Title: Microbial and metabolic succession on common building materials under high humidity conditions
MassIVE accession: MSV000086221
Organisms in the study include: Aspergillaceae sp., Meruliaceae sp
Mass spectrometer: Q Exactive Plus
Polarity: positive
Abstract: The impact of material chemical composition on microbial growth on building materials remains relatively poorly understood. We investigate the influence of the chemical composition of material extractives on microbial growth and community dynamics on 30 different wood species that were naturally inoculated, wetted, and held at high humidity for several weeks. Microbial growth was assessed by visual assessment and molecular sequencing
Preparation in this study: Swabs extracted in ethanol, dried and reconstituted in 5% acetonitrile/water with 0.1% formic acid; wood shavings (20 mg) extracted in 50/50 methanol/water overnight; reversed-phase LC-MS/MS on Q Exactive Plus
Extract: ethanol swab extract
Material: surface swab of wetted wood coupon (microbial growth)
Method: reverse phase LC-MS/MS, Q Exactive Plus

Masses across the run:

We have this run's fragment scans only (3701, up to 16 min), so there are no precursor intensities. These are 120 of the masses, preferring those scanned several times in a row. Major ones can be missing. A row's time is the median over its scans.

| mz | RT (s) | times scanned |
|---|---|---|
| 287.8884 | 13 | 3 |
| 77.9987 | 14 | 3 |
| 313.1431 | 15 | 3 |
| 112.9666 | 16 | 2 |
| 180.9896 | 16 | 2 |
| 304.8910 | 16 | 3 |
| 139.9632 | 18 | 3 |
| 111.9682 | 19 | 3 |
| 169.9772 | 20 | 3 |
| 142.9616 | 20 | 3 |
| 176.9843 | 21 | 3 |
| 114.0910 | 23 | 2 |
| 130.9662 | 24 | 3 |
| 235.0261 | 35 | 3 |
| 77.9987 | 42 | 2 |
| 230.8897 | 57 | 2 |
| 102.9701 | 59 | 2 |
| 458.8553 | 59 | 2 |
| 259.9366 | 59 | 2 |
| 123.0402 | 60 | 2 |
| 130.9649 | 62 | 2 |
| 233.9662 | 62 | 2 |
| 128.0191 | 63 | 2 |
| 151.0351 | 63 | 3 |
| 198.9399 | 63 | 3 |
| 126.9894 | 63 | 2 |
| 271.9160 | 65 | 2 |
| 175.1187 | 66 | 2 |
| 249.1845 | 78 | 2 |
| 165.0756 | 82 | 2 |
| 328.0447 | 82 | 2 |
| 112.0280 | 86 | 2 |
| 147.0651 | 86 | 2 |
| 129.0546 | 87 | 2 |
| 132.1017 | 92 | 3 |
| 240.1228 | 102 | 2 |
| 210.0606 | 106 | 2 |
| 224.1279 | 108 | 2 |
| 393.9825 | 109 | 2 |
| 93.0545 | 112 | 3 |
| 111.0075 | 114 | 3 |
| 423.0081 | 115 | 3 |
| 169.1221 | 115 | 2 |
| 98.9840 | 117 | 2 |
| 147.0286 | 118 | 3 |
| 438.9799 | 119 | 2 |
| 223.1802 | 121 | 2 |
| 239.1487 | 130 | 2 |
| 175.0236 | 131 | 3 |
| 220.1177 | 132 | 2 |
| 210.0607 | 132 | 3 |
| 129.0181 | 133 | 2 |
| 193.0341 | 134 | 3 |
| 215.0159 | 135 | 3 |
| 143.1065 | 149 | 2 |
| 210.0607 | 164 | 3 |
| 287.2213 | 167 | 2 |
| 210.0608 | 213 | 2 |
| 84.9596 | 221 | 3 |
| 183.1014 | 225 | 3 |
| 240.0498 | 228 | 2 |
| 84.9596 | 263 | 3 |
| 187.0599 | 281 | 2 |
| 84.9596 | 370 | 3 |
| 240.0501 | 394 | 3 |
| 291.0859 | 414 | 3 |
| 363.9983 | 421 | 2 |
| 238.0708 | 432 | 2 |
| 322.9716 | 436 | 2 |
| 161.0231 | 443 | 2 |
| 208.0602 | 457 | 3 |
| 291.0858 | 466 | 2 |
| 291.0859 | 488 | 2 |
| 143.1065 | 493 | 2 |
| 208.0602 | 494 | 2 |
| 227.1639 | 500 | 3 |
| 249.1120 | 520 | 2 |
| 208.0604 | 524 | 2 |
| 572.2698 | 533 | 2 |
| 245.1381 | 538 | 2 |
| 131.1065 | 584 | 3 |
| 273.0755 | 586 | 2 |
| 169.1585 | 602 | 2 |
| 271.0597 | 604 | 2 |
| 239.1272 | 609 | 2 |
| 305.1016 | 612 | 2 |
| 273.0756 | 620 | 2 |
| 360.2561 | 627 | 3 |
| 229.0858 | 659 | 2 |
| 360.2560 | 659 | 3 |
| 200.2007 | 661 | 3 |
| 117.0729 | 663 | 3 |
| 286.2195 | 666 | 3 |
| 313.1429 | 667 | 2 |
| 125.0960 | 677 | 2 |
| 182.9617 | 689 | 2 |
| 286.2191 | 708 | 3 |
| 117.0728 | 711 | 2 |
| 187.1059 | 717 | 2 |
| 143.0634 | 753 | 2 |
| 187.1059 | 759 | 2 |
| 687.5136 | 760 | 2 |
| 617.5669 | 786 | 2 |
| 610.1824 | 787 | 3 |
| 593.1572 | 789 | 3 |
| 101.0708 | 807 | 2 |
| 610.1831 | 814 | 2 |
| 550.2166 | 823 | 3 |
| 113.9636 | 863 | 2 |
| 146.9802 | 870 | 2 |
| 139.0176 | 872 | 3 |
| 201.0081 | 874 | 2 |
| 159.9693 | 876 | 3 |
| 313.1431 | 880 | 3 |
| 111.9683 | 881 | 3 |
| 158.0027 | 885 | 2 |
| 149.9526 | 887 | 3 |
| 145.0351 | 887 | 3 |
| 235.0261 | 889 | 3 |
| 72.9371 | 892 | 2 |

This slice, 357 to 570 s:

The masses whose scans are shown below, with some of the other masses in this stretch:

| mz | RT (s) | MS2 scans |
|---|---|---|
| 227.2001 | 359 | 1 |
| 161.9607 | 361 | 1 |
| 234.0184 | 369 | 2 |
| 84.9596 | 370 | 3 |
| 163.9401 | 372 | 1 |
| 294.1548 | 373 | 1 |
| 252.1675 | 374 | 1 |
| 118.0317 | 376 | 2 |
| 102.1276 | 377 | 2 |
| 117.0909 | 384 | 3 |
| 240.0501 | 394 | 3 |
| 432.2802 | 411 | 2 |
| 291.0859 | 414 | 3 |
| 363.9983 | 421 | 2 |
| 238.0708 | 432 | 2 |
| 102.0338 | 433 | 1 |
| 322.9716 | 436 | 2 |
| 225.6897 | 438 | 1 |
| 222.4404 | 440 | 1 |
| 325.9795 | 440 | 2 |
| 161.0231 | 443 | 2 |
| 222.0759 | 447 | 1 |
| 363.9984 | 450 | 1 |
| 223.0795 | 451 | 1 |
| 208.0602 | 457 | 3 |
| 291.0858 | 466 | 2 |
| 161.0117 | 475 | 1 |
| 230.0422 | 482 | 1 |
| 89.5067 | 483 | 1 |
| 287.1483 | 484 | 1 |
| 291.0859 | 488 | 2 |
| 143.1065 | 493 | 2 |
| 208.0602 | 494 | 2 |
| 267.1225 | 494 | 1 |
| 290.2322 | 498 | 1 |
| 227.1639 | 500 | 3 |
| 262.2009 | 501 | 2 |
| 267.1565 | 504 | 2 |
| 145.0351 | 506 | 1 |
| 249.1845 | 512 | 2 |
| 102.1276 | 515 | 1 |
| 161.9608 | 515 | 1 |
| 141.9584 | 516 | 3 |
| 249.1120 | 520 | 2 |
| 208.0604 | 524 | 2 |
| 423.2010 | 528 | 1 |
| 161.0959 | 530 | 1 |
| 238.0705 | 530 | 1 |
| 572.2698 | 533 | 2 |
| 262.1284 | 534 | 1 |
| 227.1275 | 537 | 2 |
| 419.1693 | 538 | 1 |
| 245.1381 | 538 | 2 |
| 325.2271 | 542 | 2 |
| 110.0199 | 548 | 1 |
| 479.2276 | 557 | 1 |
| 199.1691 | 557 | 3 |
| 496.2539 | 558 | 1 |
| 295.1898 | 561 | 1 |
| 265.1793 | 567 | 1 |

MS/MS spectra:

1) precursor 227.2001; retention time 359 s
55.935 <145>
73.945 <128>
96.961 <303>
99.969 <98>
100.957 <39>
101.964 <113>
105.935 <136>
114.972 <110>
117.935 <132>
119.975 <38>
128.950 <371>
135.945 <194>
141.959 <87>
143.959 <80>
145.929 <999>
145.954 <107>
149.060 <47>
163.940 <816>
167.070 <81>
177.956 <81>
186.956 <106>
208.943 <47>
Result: Ion formula probably C14H27O2+. The call may need more than this one scan. Much of the strong signal is not assigned to this ion.

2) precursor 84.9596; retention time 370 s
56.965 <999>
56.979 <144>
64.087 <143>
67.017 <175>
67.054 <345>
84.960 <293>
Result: Precursor loses CO to 56.965. No formula scored well. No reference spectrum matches.

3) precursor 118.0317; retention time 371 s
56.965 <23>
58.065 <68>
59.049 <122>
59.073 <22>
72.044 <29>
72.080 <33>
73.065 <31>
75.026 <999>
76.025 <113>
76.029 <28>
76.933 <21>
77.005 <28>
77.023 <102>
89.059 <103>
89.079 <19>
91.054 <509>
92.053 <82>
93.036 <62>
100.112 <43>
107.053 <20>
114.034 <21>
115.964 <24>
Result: Likely aluminium adduct ion: AlC2H7N2O2+. Confidence 0.63.

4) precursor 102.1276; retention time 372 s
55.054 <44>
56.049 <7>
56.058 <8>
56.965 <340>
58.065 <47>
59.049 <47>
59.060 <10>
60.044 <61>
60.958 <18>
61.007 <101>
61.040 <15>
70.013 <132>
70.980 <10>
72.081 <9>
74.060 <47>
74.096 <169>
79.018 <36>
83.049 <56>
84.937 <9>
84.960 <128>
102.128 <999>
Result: The ion is C6H16N+.

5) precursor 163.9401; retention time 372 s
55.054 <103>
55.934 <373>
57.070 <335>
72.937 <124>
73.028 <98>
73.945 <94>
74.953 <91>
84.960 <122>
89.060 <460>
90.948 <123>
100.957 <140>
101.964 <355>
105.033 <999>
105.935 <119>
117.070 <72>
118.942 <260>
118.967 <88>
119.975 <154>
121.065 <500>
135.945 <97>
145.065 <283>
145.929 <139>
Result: Likely inorganic or metal-containing ion. Confidence 0.80.

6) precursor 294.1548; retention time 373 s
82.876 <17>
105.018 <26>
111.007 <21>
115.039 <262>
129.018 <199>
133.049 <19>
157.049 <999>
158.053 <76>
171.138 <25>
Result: [M+NH4]+ of C12H20O7, probably Triethyl citrate, CCOC(=O)CC(O)(CC(=O)OCC)C(=O)OCC. Confidence 0.88. Likely class: Carboxylic acids and derivatives.
Structure candidates for C12H20O7 [M+NH4]+, most likely first: 0.88 Triethyl citrate, CCOC(=O)CC(O)(CC(=O)OCC)C(=O)OCC; 0.12 none of these
Assigned peaks: m/z 115.039 C5H7O3+; m/z 129.018 C5H5O4+; m/z 157.049 C7H9O4+

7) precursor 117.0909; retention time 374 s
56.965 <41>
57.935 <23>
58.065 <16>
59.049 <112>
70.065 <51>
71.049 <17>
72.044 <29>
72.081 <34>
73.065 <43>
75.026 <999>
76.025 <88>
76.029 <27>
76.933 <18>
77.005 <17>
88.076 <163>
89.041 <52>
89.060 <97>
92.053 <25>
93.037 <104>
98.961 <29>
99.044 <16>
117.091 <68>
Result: The ion is C6H13O2+. This scan alone may not settle the call. Much of the strong signal is not assigned to this ion.

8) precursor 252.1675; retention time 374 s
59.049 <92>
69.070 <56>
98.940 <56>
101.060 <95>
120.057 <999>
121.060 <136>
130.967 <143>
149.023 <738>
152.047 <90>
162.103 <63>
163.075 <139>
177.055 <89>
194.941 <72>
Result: Low-mass fragments fit 101.060 C5H9O2+, 69.070 C5H9+, 59.049 C3H7O+. No formula scored well. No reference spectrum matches.

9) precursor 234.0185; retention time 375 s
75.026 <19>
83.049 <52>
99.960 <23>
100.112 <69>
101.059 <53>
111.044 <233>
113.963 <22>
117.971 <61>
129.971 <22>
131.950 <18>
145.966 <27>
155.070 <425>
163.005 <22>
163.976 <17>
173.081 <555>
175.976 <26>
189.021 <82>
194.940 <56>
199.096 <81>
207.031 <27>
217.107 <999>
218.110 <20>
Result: Low-mass fragments fit 83.049 C5H7O+. No formula scored well. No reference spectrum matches.

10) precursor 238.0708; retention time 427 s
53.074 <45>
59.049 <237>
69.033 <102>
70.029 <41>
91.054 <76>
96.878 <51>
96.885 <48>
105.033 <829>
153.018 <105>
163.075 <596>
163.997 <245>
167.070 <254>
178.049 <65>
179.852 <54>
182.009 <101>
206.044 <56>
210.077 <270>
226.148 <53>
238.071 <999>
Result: Ion C11H12NO5+, likely [M+H]+ of C11H11NO5; structure open. Confidence 0.94.
Assigned peaks: m/z 59.049 C3H7O+; m/z 69.033 C4H5O+; m/z 70.029 C3H4NO+; m/z 91.054 C7H7+; m/z 105.033 C7H5O+; m/z 153.018 C7H5O4+ (C4H7NO lost); m/z 163.075 C10H11O2+ (CHNO3 lost); m/z 167.070 C9H11O3+ (C2HNO2 lost); m/z 178.049 C9H8NO3+ (C2H4O2 lost); m/z 182.009 C7H4NO5+ (C4H8 lost); m/z 206.044 C10H8NO4+ (CH4O lost); m/z 210.077 C10H12NO4+ (CO lost); m/z 238.071 precursor

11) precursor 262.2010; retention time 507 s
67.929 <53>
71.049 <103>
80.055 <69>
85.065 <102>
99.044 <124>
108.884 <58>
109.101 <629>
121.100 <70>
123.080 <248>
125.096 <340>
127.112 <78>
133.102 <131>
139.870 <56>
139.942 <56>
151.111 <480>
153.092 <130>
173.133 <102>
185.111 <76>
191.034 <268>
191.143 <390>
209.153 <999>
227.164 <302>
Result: Ion C13H28NO4+, likely [M+NH4]+ of C13H24O4; structure open. Confidence 0.95.
Assigned peaks: m/z 71.049 C4H7O+; m/z 85.065 C5H9O+; m/z 99.044 C5H7O2+; m/z 109.101 C8H13+; m/z 121.100 C9H13+; m/z 123.080 C8H11O+; m/z 125.096 C8H13O+; m/z 127.112 C8H15O+; m/z 133.102 C10H13+; m/z 151.111 C10H15O+; m/z 173.133 C13H17+; m/z 191.143 C13H19O+; m/z 209.153 C13H21O2+ (2 H2O + NH3 lost); m/z 227.164 C13H23O3+ (H2O + NH3 lost)

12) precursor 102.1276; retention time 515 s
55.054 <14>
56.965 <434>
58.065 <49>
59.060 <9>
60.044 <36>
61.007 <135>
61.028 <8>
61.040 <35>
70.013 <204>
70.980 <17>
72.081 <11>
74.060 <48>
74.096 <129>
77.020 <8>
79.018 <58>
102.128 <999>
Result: The ion is C6H16N+.

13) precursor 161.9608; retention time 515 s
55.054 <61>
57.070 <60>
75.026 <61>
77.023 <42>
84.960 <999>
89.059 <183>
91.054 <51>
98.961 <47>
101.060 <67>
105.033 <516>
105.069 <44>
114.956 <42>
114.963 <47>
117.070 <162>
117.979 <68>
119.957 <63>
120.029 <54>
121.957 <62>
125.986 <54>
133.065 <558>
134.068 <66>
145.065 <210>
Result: No formula scored well. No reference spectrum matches.

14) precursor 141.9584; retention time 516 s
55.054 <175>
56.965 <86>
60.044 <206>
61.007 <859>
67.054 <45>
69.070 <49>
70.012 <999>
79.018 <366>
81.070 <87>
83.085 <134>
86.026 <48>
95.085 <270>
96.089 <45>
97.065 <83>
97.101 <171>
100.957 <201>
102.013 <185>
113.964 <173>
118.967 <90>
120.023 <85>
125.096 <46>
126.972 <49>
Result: Likely iron adduct ion: FeC3H4NO2+. This scan alone may not settle the call. Confidence 0.95.

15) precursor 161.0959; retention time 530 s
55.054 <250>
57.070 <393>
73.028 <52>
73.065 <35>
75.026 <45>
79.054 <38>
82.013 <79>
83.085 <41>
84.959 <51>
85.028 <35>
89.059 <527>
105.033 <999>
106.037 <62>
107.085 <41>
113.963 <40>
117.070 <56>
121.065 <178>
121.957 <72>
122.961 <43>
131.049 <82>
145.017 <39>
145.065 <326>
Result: The ion is C11H13O+. Confidence 0.94.
Assigned peaks: m/z 55.054 C4H7+; m/z 57.070 C4H9+; m/z 105.033 C7H5O+ (C4H8 lost); m/z 107.085 C8H11+ (C3H2O lost); m/z 117.070 C9H9+ (C2H4O lost); m/z 121.065 C8H9O+ (C3H4 lost); m/z 131.049 C9H7O+ (C2H6 lost); m/z 145.065 C10H9O+ (CH4 lost)

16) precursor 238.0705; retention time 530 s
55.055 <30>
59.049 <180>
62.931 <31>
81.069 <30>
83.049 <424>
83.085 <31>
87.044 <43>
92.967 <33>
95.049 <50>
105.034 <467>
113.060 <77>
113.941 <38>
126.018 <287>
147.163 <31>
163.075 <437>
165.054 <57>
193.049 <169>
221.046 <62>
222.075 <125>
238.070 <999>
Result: Ion C11H12NO5+, likely [M+H]+ of C11H11NO5; structure open. Confidence 0.93.
Assigned peaks: m/z 55.055 C4H7+; m/z 59.049 C3H7O+; m/z 81.069 C6H9+; m/z 83.049 C5H7O+; m/z 87.044 C4H7O2+; m/z 95.049 C6H7O+; m/z 105.034 C7H5O+; m/z 113.060 C6H9O2+; m/z 126.018 C5H4NO3+; m/z 163.075 C10H11O2+ (CHNO3 lost); m/z 165.054 C9H9O3+ (C2H3NO2 lost); m/z 193.049 C10H9O4+ (CH3NO lost); m/z 238.070 precursor

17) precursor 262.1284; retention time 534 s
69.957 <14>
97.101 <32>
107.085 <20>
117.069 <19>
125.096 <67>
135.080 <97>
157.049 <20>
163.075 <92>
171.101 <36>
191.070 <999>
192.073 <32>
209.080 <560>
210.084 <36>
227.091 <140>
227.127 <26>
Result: Ion C11H20NO6+, likely [M+NH4]+ of C11H16O6; structure open. Confidence 0.97.
Assigned peaks: m/z 125.096 C8H13O+; m/z 135.080 C9H11O+; m/z 163.075 C10H11O2+; m/z 191.070 C11H11O3+; m/z 209.080 C11H13O4+ (2 H2O + NH3 lost); m/z 227.091 C11H15O5+ (H2O + NH3 lost)

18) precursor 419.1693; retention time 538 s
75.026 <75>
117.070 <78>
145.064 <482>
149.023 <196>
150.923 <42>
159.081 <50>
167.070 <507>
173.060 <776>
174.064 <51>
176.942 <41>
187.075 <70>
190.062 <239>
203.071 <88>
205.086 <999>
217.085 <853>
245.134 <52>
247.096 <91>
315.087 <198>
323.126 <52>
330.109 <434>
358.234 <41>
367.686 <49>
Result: Formula C22H26O8, ion [M+H]+. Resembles syringaresinol (COc1cc(C2OCC3C(c4cc(OC)c(O)c(OC)c4)OCC23)cc(OC)c1O) but not peak for peak; possibly an isomer.
Assigned peaks: m/z 117.070 C9H9+; m/z 145.064 C10H9O+; m/z 167.070 C9H11O3+; m/z 173.060 C11H9O2+; m/z 187.075 C12H11O2+; m/z 190.062 C11H10O3+•; m/z 203.071 C12H11O3+; m/z 205.086 C12H13O3+; m/z 217.085 C13H13O3+; m/z 315.087 C17H15O6+; m/z 330.109 C18H18O6+•

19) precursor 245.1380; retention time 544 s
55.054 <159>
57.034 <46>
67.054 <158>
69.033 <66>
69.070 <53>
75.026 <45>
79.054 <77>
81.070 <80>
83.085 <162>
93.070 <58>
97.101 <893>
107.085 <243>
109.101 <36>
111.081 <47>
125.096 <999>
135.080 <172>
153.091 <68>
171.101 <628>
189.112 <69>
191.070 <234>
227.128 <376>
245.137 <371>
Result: The ion is C12H21O5+. Confidence 1.00.
Assigned peaks: m/z 55.054 C4H7+; m/z 57.034 C3H5O+; m/z 67.054 C5H7+; m/z 69.033 C4H5O+; m/z 69.070 C5H9+; m/z 79.054 C6H7+; m/z 81.070 C6H9+; m/z 83.085 C6H11+; m/z 93.070 C7H9+; m/z 97.101 C7H13+; m/z 107.085 C8H11+; m/z 111.081 C7H11O+; m/z 125.096 C8H13O+; m/z 135.080 C9H11O+; m/z 153.091 C9H13O2+ (C3H8O3 lost); m/z 171.101 C9H15O3+ (C3H6O2 lost); m/z 189.112 C9H17O4+ (C3H4O lost); m/z 227.128 C12H19O4+ (H2O lost); m/z 245.137 precursor

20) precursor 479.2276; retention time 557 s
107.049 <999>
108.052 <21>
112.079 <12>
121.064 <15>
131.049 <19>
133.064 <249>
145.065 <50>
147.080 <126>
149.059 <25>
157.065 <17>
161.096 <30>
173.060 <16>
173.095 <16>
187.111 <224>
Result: The ion is C25H35O9+. Confidence 1.00.
Assigned peaks: m/z 107.049 C7H7O+; m/z 133.064 C9H9O+; m/z 145.065 C10H9O+; m/z 147.080 C10H11O+; m/z 187.111 C13H15O+

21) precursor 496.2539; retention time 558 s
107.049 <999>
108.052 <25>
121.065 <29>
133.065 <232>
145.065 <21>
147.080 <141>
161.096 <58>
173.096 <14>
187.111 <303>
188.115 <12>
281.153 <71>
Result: Tentatively OCC1OC(OC(CCc2ccc(O)cc2)CC(O)CCc2ccc(O)cc2)C(O)C(O)C1O or a related isomer (C25H34O9, [M+NH4]+). Confidence 0.52.
Assigned peaks: m/z 107.049 C7H7O+; m/z 133.065 C9H9O+; m/z 147.080 C10H11O+; m/z 161.096 C11H13O+; m/z 187.111 C13H15O+

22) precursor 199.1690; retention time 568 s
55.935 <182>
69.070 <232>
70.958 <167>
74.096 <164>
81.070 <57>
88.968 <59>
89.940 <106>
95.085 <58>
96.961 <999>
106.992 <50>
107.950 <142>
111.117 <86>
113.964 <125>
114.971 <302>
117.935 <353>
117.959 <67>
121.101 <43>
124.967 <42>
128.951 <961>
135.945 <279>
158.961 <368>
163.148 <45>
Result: Ion formula probably C12H23O2+. Much of the strong signal is not assigned to this ion.

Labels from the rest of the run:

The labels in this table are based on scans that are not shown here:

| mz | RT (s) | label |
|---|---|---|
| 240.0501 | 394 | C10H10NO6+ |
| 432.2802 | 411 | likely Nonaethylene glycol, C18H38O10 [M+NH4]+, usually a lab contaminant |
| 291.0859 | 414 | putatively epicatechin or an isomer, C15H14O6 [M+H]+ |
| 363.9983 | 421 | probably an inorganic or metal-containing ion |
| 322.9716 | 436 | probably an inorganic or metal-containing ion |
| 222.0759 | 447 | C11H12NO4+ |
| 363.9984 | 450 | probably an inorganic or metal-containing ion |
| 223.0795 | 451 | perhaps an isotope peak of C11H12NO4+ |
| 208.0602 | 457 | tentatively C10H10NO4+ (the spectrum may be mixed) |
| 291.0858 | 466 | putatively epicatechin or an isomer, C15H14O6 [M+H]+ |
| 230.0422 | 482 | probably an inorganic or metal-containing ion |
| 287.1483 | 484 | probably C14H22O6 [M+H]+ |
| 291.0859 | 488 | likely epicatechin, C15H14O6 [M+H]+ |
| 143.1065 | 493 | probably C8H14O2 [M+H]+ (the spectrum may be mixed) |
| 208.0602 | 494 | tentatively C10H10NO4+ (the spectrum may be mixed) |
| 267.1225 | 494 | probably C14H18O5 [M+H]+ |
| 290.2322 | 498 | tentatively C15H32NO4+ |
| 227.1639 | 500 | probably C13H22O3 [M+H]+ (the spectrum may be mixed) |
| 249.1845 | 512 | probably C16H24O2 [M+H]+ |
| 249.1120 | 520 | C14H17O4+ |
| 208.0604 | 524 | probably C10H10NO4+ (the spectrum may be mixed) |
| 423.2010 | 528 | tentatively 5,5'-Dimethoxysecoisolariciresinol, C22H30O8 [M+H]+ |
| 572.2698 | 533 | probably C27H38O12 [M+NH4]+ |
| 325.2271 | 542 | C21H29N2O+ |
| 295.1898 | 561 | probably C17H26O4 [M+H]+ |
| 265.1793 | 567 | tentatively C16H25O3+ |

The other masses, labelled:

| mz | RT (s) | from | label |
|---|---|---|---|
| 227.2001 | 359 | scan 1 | tentatively C14H27O2+ (the spectrum may be mixed) |
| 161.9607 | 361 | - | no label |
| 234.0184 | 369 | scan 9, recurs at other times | no label (perhaps background, or a peak's tail) |
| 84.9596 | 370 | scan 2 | no label |
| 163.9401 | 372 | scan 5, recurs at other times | probably an inorganic or metal-containing ion (perhaps background, or a peak's tail) |
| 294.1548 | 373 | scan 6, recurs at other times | likely Triethyl citrate, C12H20O7 [M+NH4]+, usually a lab contaminant (perhaps background, or a peak's tail) |
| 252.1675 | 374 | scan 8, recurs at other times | no label (perhaps background, or a peak's tail) |
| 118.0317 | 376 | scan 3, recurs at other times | probably an aluminium adduct ion (perhaps background, or a peak's tail) |
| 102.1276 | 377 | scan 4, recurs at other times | probably C6H16N+ (perhaps background, or a peak's tail) |
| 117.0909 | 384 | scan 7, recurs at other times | probably C6H13O2+ (the spectrum may be mixed) (perhaps background, or a peak's tail) |
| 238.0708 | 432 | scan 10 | probably C11H11NO5 [M+H]+ |
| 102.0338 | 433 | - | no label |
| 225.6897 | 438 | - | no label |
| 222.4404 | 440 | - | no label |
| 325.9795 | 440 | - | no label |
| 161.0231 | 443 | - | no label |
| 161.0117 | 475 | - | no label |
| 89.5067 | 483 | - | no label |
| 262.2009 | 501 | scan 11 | probably C13H24O4 [M+NH4]+ |
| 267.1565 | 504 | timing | probably [M+Na]+ of the molecule that gives 262.2009 (C13H24O4) |
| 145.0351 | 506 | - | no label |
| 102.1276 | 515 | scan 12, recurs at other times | probably C6H16N+ (perhaps background, or a peak's tail) |
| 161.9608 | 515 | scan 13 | no label |
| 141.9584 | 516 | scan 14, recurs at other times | probably an iron adduct ion (perhaps background, or a peak's tail) |
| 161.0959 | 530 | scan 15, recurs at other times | C11H13O+ (perhaps background, or a peak's tail) |
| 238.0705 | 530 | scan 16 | probably C11H11NO5 [M+H]+ |
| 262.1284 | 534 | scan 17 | probably C11H16O6 [M+NH4]+ |
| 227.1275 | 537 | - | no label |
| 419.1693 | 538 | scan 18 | tentatively syringaresinol or an isomer, C22H26O8 [M+H]+ |
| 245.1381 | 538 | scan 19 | C12H21O5+ |
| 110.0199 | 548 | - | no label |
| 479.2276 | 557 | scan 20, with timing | probably [M+H]+ of the molecule that gives 496.2539 (C25H34O9) |
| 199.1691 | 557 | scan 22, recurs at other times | tentatively C12H23O2+ (the spectrum may be mixed) (perhaps background, or a peak's tail) |
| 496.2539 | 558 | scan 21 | tentatively OCC1OC(OC(CCc2ccc(O)cc2)CC(O)CCc2ccc(O)cc2)C(O)C(O)C1O or an isomer, C25H34O9 [M+NH4]+ |

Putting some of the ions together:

- At 501 s, 2 masses probably come from one molecule, C13H24O4: 262.2009 [M+NH4]+ and 267.1565 [M+Na]+.
- At 558 s, 2 masses probably come from one molecule, tentatively OCC1OC(OC(CCc2ccc(O)cc2)CC(O)CCc2ccc(O)cc2)C(O)C(O)C1O or an isomer (C25H34O9): 496.2539 [M+NH4]+ and 479.2276 [M+H]+.